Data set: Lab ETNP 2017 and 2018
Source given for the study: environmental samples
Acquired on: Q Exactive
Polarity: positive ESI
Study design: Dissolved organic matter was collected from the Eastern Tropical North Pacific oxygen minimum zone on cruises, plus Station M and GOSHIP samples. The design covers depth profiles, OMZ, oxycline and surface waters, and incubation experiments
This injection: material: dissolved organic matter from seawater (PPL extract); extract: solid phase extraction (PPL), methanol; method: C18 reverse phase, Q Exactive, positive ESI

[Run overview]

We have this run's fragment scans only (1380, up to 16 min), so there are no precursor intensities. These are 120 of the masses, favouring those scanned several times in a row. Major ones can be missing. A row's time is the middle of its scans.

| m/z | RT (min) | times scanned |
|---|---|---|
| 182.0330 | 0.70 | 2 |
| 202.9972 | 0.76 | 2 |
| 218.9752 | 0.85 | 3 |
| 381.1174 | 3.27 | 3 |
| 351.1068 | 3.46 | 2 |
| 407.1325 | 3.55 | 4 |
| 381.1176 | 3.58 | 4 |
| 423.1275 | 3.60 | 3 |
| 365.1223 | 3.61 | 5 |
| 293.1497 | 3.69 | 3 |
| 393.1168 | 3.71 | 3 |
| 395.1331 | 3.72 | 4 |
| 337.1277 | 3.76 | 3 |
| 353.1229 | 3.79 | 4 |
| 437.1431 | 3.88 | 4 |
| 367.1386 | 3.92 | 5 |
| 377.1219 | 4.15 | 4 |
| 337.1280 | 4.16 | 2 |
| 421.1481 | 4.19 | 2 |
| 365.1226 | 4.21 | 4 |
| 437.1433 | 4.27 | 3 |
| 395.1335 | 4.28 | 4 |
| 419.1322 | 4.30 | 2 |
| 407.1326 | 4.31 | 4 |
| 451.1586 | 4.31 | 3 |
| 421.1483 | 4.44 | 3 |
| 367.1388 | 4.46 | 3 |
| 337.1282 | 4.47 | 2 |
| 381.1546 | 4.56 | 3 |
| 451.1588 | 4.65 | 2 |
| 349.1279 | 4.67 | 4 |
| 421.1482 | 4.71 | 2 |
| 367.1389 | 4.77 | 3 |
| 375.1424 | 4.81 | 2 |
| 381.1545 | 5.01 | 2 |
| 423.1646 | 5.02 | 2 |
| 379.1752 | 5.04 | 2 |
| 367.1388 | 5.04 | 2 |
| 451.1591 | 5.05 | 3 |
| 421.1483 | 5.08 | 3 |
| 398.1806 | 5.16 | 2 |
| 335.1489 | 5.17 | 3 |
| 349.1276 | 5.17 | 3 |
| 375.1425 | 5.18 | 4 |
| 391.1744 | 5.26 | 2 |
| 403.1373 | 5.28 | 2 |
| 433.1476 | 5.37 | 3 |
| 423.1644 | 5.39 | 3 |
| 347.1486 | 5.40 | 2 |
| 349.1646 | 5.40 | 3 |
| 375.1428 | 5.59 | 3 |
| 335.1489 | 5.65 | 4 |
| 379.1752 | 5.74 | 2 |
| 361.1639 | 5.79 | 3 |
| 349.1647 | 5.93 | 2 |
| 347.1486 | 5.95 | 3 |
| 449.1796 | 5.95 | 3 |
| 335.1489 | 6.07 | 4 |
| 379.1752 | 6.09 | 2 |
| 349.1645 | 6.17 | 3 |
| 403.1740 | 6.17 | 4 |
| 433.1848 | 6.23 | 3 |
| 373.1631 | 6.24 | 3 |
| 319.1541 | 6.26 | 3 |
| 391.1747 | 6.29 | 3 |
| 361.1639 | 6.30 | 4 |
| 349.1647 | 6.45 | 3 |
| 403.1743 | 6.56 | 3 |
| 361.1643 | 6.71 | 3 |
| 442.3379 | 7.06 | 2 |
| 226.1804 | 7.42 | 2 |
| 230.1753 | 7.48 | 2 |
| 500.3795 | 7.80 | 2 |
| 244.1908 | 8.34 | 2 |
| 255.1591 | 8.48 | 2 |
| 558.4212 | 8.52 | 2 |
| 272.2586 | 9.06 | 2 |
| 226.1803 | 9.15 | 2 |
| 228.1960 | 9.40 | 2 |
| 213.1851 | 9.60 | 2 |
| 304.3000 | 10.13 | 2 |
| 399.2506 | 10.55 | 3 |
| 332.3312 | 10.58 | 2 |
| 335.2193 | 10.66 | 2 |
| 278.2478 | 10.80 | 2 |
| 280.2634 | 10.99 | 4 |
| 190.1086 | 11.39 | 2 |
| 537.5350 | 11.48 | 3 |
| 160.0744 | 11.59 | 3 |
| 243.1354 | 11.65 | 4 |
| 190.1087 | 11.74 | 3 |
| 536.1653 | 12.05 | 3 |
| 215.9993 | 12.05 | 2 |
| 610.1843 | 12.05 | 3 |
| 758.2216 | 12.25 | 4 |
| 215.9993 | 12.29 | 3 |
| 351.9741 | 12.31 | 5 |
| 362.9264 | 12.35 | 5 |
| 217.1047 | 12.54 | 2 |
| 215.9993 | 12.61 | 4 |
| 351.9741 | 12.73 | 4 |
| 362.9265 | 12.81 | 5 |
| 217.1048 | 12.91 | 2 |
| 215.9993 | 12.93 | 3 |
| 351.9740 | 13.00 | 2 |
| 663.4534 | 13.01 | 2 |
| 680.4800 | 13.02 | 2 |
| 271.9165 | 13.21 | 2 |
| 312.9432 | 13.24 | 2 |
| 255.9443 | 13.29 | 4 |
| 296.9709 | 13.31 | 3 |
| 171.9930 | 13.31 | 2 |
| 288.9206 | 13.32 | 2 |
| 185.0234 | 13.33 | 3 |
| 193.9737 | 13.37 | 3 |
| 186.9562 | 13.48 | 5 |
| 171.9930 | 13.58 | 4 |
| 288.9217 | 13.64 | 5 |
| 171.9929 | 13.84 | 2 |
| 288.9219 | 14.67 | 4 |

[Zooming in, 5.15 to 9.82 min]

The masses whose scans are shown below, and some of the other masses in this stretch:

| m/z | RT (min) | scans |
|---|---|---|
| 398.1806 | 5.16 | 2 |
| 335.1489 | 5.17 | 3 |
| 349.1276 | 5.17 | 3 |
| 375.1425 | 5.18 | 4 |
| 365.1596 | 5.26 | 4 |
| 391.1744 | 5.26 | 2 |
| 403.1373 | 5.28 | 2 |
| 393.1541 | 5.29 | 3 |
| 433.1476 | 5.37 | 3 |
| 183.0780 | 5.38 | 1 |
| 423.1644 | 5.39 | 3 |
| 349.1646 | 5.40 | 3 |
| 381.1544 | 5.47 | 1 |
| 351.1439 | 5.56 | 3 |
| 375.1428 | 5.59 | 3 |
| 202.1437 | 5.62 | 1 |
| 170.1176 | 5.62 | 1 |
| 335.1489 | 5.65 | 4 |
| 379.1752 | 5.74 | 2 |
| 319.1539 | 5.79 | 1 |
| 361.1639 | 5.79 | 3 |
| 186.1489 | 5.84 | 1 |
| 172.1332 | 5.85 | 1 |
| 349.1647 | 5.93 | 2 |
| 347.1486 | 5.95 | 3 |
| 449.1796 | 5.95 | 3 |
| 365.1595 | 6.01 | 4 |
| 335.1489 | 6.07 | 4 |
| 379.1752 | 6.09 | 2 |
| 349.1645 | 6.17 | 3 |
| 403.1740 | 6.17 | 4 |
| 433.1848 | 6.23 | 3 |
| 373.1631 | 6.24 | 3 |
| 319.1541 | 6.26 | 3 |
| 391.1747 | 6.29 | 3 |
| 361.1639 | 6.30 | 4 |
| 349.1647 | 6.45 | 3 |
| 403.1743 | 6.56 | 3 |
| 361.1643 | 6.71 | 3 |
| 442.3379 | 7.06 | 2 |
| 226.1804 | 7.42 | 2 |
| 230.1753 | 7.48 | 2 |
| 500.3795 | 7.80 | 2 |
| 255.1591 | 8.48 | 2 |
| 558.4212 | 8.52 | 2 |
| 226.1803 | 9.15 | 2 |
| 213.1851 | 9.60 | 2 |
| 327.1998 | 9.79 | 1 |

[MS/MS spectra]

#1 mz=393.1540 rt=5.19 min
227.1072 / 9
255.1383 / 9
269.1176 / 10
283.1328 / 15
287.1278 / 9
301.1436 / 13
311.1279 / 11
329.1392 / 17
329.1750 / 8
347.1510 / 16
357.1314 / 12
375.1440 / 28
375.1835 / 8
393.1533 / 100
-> The ion is C20H25O8+. (p = 1.00).
Assigned peaks:
  393.1533 C20H25O8+ precursor
  375.1440 C20H23O7+ loss of H2O
  329.1392 C19H21O5+ loss of CH2O2 + H2O
  311.1279 C19H19O4+
  301.1436 C18H21O4+ loss of C2H4O4
  287.1278 C17H19O4+
  283.1328 C18H19O3+
  269.1176 C17H17O3+
  255.1383 C17H19O2+
  227.1072 C15H15O2+

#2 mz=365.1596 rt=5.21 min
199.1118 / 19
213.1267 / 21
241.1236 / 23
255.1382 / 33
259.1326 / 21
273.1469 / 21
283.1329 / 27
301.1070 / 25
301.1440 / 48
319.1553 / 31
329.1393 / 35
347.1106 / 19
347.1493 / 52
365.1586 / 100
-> C19H25O7+; most likely C19H24O7 as [M+H]+. No structure assigned. (p = 0.93).
Assigned peaks:
  365.1586 C19H25O7+ precursor
  347.1493 C19H23O6+ loss of H2O
  329.1393 C19H21O5+ loss of 2 H2O
  301.1440 C18H21O4+ loss of CH2O2 + H2O
  301.1070 C17H17O5+
  283.1329 C18H19O3+
  259.1326 C16H19O3+
  255.1382 C17H19O2+
  213.1267 C15H17O+
  199.1118 C14H15O+

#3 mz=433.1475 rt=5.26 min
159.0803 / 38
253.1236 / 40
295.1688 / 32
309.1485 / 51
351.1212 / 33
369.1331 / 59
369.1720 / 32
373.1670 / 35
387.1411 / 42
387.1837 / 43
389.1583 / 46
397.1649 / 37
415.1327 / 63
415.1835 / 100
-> Losses from the precursor: CO2 to 389.1583, CH2O2 to 387.1411. Fragments with one fitting formula: 159.0803 C11H11O+. Formula: undetermined. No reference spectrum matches.

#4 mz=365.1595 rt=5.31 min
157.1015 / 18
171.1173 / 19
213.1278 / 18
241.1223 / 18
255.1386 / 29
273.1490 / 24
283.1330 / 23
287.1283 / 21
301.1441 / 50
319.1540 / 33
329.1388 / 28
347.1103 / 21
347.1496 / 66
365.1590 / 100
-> C19H25O7+; most likely C19H24O7 as [M+H]+. No structure assigned. (p = 0.89).
Assigned peaks:
  365.1590 C19H25O7+ precursor
  347.1496 C19H23O6+ loss of H2O
  329.1388 C19H21O5+ loss of 2 H2O
  319.1540 C18H23O5+ loss of CH2O2
  301.1441 C18H21O4+ loss of CH2O2 + H2O
  287.1283 C17H19O4+ loss of C2H6O3
  283.1330 C18H19O3+
  273.1490 C17H21O3+ loss of C2H4O4
  255.1386 C17H19O2+
  241.1223 C16H17O2+
  213.1278 C15H17O+
  171.1173 C13H15+
  157.1015 C12H13+

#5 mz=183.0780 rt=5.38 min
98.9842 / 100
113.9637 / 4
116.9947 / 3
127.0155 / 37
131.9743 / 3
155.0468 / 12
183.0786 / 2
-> Best structure, with high confidence: Triethyl phosphate, CCOP(=O)(OCC)OCC (C6H15O4P, [M+H]+). (p = 0.98). Class: Organic phosphoric acids and derivatives.
Ranked candidates for C6H15O4P [M+H]+:
  Triethyl phosphate, CCOP(=O)(OCC)OCC: 0.98
  other: 0.02
Assigned peaks:
  183.0786 C6H16O4P+ precursor
  155.0468 C4H12O4P+ loss of C2H4
  127.0155 C2H8O4P+ loss of C4H8
  98.9842 H4O4P+ loss of C6H12

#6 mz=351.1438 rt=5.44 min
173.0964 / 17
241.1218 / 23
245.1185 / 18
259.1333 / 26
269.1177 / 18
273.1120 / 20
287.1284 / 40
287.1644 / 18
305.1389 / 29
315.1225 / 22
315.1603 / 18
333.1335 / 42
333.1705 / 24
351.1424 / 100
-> C18H23O7+; most likely C18H22O7 as [M+H]+. No structure assigned. (p = 0.88).
Assigned peaks:
  351.1424 C18H23O7+ precursor
  333.1335 C18H21O6+ loss of H2O
  315.1225 C18H19O5+ loss of 2 H2O
  305.1389 C17H21O5+ loss of CH2O2
  287.1284 C17H19O4+ loss of CH2O2 + H2O
  273.1120 C16H17O4+ loss of C2H6O3
  269.1177 C17H17O3+
  259.1333 C16H19O3+ loss of C2H4O4
  241.1218 C16H17O2+
  173.0964 C12H13O+

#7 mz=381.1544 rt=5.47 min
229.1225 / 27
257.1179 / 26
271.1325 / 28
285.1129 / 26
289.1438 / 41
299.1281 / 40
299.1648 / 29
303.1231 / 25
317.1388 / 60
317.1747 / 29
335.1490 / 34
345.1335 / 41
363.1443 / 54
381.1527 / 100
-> C19H25O8+; most likely C19H24O8 as [M+H]+. No structure assigned. (p = 0.92).
Assigned peaks:
  381.1527 C19H25O8+ precursor
  363.1443 C19H23O7+ loss of H2O
  345.1335 C19H21O6+ loss of 2 H2O
  335.1490 C18H23O6+ loss of CH2O2
  317.1388 C18H21O5+ loss of CH2O2 + H2O
  303.1231 C17H19O5+ loss of C2H6O3
  299.1281 C18H19O4+
  289.1438 C17H21O4+ loss of C2H4O4
  285.1129 C17H17O4+
  271.1325 C17H19O3+
  257.1179 C16H17O3+
  229.1225 C15H17O2+

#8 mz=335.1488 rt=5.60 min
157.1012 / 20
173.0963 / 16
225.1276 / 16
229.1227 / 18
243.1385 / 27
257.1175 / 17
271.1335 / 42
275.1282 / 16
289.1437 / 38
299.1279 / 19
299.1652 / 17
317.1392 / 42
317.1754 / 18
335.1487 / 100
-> C18H23O6+; most likely C18H22O6 as [M+H]+. No structure assigned. (p = 0.74).
Assigned peaks:
  335.1487 C18H23O6+ precursor
  317.1392 C18H21O5+ loss of H2O
  299.1279 C18H19O4+ loss of 2 H2O
  289.1437 C17H21O4+ loss of CH2O2
  275.1282 C16H19O4+ loss of C2H4O2
  271.1335 C17H19O3+ loss of CH2O2 + H2O
  257.1175 C16H17O3+ loss of C2H6O3
  243.1385 C16H19O2+ loss of C2H4O4
  229.1227 C15H17O2+
  225.1276 C16H17O+
  173.0963 C12H13O+
  157.1012 C12H13+

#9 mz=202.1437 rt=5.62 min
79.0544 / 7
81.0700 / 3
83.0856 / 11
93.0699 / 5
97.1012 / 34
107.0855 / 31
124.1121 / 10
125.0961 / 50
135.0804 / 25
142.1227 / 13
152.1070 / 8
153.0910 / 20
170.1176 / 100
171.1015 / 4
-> The ion is C10H20NO3+. (p = 1.00). Class: Fatty Acyls.
Assigned peaks:
  170.1176 C9H16NO2+ loss of CH4O
  153.0910 C9H13O2+
  152.1070 C9H14NO+
  142.1227 C8H16NO+ loss of C2H4O2
  135.0804 C9H11O+
  125.0961 C8H13O+ loss of C2H7NO2
  124.1121 C8H14N+ loss of C2H6O3
  107.0855 C8H11+
  97.1012 C7H13+
  93.0699 C7H9+
  83.0856 C6H11+
  79.0544 C6H7+

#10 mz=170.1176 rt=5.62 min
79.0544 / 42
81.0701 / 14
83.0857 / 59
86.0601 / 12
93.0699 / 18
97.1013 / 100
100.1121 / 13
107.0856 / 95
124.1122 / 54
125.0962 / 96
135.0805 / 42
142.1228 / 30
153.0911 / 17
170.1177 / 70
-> The ion is C9H16NO2+. May be an in-source fragment. (p = 1.00).
Assigned peaks:
  170.1177 C9H16NO2+ precursor
  153.0911 C9H13O2+ loss of NH3
  142.1228 C8H16NO+ loss of CO
  135.0805 C9H11O+ loss of H2O + NH3
  125.0962 C8H13O+ loss of CH3NO
  124.1122 C8H14N+ loss of CH2O2
  107.0856 C8H11+ loss of CH5NO2
  100.1121 C6H14N+ loss of C3H2O2
  97.1013 C7H13+ loss of C2H3NO2
  93.0699 C7H9+ loss of C2H7NO2
  86.0601 C4H8NO+ loss of C5H8O
  83.0857 C6H11+ loss of C3H5NO2
  81.0701 C6H9+ loss of C3H7NO2
  79.0544 C6H7+ loss of C3H9NO2

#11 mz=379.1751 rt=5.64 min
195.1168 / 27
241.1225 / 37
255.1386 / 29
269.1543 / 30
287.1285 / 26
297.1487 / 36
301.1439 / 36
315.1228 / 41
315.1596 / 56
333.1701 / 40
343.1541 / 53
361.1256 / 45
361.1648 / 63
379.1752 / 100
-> C20H27O7+; most likely C20H26O7 as [M+H]+. No structure assigned. (p = 0.90).
Assigned peaks:
  379.1752 C20H27O7+ precursor
  361.1648 C20H25O6+ loss of H2O
  343.1541 C20H23O5+ loss of 2 H2O
  333.1701 C19H25O5+ loss of CH2O2
  315.1596 C19H23O4+ loss of CH2O2 + H2O
  315.1228 C18H19O5+
  301.1439 C18H21O4+ loss of C2H6O3
  297.1487 C19H21O3+
  287.1285 C17H19O4+ loss of C3H8O3
  269.1543 C18H21O2+
  255.1386 C17H19O2+
  241.1225 C16H17O2+
  195.1168 C15H15+

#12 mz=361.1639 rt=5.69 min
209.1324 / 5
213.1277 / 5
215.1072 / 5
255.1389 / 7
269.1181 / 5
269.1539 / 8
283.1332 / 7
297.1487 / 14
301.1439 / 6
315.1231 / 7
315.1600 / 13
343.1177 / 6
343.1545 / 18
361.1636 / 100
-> Appears at about the same time as scan 11, and the two masses fit one molecule, C20H26O7, as [M+H]+ there and [M+H-H2O]+ here. So this ion is probably C20H25O6+.
Assigned peaks:
  361.1636 C20H25O6+ precursor
  343.1545 C20H23O5+ loss of H2O
  315.1600 C19H23O4+ loss of CH2O2
  315.1231 C18H19O5+ loss of C2H6O
  301.1439 C18H21O4+ loss of C2H4O2
  297.1487 C19H21O3+ loss of CH2O2 + H2O
  283.1332 C18H19O3+ loss of C2H6O3
  269.1539 C18H21O2+ loss of C2H4O4
  269.1181 C17H17O3+ loss of C3H8O3
  255.1389 C17H19O2+
  215.1072 C14H15O2+
  213.1277 C15H17O+
  209.1324 C16H17+

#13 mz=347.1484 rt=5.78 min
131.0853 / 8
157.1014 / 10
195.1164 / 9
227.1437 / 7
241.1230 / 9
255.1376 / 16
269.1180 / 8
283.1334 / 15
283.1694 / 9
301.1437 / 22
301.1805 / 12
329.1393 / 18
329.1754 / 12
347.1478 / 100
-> The ion is C19H23O6+. (p = 1.00).
Assigned peaks:
  347.1478 C19H23O6+ precursor
  329.1393 C19H21O5+ loss of H2O
  301.1437 C18H21O4+ loss of CH2O2
  283.1334 C18H19O3+ loss of CH2O2 + H2O
  269.1180 C17H17O3+ loss of C2H6O3
  255.1376 C17H19O2+ loss of C2H4O4
  241.1230 C16H17O2+
  227.1437 C16H19O+
  195.1164 C15H15+
  157.1014 C12H13+
  131.0853 C10H11+

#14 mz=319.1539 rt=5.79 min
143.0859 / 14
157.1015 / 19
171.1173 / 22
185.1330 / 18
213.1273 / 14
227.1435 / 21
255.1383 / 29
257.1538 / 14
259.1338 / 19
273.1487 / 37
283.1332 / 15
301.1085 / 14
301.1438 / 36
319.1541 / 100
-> The ion is C18H23O5+. (p = 1.00).
Assigned peaks:
  319.1541 C18H23O5+ precursor
  301.1438 C18H21O4+ loss of H2O
  283.1332 C18H19O3+ loss of 2 H2O
  273.1487 C17H21O3+ loss of CH2O2
  259.1338 C16H19O3+ loss of C2H4O2
  257.1538 C17H21O2+ loss of CH2O3
  255.1383 C17H19O2+ loss of CH2O2 + H2O
  227.1435 C16H19O+ loss of C2H4O4
  213.1273 C15H17O+
  185.1330 C14H17+
  171.1173 C13H15+
  157.1015 C12H13+
  143.0859 C11H11+

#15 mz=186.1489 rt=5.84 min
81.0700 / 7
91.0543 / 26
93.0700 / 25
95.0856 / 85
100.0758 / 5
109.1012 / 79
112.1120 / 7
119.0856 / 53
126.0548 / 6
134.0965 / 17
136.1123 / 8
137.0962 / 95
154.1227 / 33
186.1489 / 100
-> Level 3: related to the [M+H]+ ion of gabapentin, NCC1(CC(=O)O)CCCCC1, with +CH2 (+14.0157 Da). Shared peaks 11, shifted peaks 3. Formula C10H19NO2, [M+H]+. The link is tentative.
Assigned peaks:
  186.1489 C10H20NO2+ precursor
  154.1227 C9H16NO+ loss of CH4O
  137.0962 C9H13O+
  136.1123 C9H14N+
  119.0856 C9H11+
  112.1120 C7H14N+ loss of C3H6O2
  109.1012 C8H13+ loss of C2H7NO2
  95.0856 C7H11+ loss of C3H9NO2
  93.0700 C7H9+
  91.0543 C7H7+
  81.0700 C6H9+

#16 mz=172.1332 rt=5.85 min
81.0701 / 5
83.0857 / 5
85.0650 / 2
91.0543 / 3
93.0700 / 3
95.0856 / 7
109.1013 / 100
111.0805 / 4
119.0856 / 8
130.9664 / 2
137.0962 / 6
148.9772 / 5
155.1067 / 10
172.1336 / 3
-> C9H18NO2+; most likely C9H14O2 as [M+NH4]+. No structure assigned. (p = 0.83).
Assigned peaks:
  172.1336 C9H18NO2+ precursor
  155.1067 C9H15O2+ loss of NH3
  137.0962 C9H13O+ loss of H2O + NH3
  119.0856 C9H11+ loss of 2 H2O + NH3
  109.1013 C8H13+ loss of CH5NO2
  95.0856 C7H11+ loss of C2H7NO2
  83.0857 C6H11+ loss of C3H7NO2
  81.0701 C6H9+ loss of C3H9NO2

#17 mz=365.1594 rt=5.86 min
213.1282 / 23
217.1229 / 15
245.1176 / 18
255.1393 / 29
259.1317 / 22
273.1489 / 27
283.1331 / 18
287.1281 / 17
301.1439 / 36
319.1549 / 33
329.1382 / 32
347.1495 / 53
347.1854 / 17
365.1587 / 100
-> C19H25O7+; most likely C19H24O7 as [M+H]+. No structure assigned. (p = 0.88).
Assigned peaks:
  365.1587 C19H25O7+ precursor
  347.1495 C19H23O6+ loss of H2O
  329.1382 C19H21O5+ loss of 2 H2O
  319.1549 C18H23O5+ loss of CH2O2
  301.1439 C18H21O4+ loss of CH2O2 + H2O
  287.1281 C17H19O4+ loss of C2H6O3
  283.1331 C18H19O3+
  273.1489 C17H21O3+ loss of C2H4O4
  245.1176 C15H17O3+
  217.1229 C14H17O2+
  213.1282 C15H17O+

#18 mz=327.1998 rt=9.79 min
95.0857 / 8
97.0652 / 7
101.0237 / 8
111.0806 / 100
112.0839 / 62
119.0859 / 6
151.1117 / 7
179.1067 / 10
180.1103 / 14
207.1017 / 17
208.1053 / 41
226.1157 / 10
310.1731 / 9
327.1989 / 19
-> Best ion formula, uncertain: C17H28NO5+. What was isolated is the M+1 isotope of that ion.

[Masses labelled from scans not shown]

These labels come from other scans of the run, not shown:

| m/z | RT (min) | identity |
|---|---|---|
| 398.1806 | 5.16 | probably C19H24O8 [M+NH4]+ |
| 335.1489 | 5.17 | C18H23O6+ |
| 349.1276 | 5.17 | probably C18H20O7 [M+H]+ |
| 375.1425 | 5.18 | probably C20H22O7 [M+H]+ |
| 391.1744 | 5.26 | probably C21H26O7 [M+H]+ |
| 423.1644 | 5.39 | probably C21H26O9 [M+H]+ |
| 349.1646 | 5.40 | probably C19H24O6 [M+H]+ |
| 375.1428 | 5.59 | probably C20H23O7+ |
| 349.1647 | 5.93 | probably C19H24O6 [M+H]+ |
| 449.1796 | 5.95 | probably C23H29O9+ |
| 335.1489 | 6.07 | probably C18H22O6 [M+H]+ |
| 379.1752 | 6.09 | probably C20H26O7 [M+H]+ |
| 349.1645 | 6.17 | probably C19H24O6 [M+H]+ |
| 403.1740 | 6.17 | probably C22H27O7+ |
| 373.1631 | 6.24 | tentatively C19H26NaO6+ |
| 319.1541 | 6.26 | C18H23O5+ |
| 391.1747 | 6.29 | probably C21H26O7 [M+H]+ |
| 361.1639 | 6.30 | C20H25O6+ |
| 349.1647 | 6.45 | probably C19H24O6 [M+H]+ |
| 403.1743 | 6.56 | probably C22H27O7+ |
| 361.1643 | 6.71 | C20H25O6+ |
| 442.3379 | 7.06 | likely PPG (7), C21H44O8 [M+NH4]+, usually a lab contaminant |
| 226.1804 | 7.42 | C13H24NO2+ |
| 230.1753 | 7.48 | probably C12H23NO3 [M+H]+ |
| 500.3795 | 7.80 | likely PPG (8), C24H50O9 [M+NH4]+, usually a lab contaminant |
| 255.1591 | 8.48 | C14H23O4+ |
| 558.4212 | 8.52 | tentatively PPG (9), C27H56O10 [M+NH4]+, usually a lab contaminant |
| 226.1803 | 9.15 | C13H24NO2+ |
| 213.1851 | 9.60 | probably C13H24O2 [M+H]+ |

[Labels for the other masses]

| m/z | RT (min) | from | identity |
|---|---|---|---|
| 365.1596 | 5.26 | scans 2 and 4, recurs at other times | probably C19H24O7 [M+H]+ (perhaps background, or a peak's tail) |
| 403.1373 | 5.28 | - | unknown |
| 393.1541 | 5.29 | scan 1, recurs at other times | C20H25O8+ (perhaps background, or a peak's tail) |
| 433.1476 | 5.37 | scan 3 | unknown |
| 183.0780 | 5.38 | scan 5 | Triethyl phosphate, C6H15O4P [M+H]+, usually a lab contaminant |
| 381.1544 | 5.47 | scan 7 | probably C19H24O8 [M+H]+ |
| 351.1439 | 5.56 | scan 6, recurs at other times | probably C18H22O7 [M+H]+ (perhaps background, or a peak's tail) |
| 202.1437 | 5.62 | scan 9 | C10H20NO3+ |
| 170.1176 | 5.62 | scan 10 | C9H16NO2+ |
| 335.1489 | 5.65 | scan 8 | probably C18H22O6 [M+H]+ |
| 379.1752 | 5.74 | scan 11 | probably C20H26O7 [M+H]+ |
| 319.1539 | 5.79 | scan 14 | C18H23O5+ |
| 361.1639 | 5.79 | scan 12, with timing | probably [M+H-H2O]+ of the molecule that gives 379.1752 (C20H26O7) |
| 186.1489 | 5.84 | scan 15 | probably C10H19NO2 [M+H]+ |
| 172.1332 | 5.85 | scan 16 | probably C9H14O2 [M+NH4]+ |
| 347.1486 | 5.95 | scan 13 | C19H23O6+ |
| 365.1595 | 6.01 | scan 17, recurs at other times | probably C19H24O7 [M+H]+ (perhaps background, or a peak's tail) |
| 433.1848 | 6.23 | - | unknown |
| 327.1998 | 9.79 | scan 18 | perhaps an isotope peak of C17H28NO5+ |

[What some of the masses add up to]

- At 5.74 min, 2 masses probably come from one molecule, C20H26O7: 379.1752 [M+H]+ and 361.1639 [M+H-H2O]+.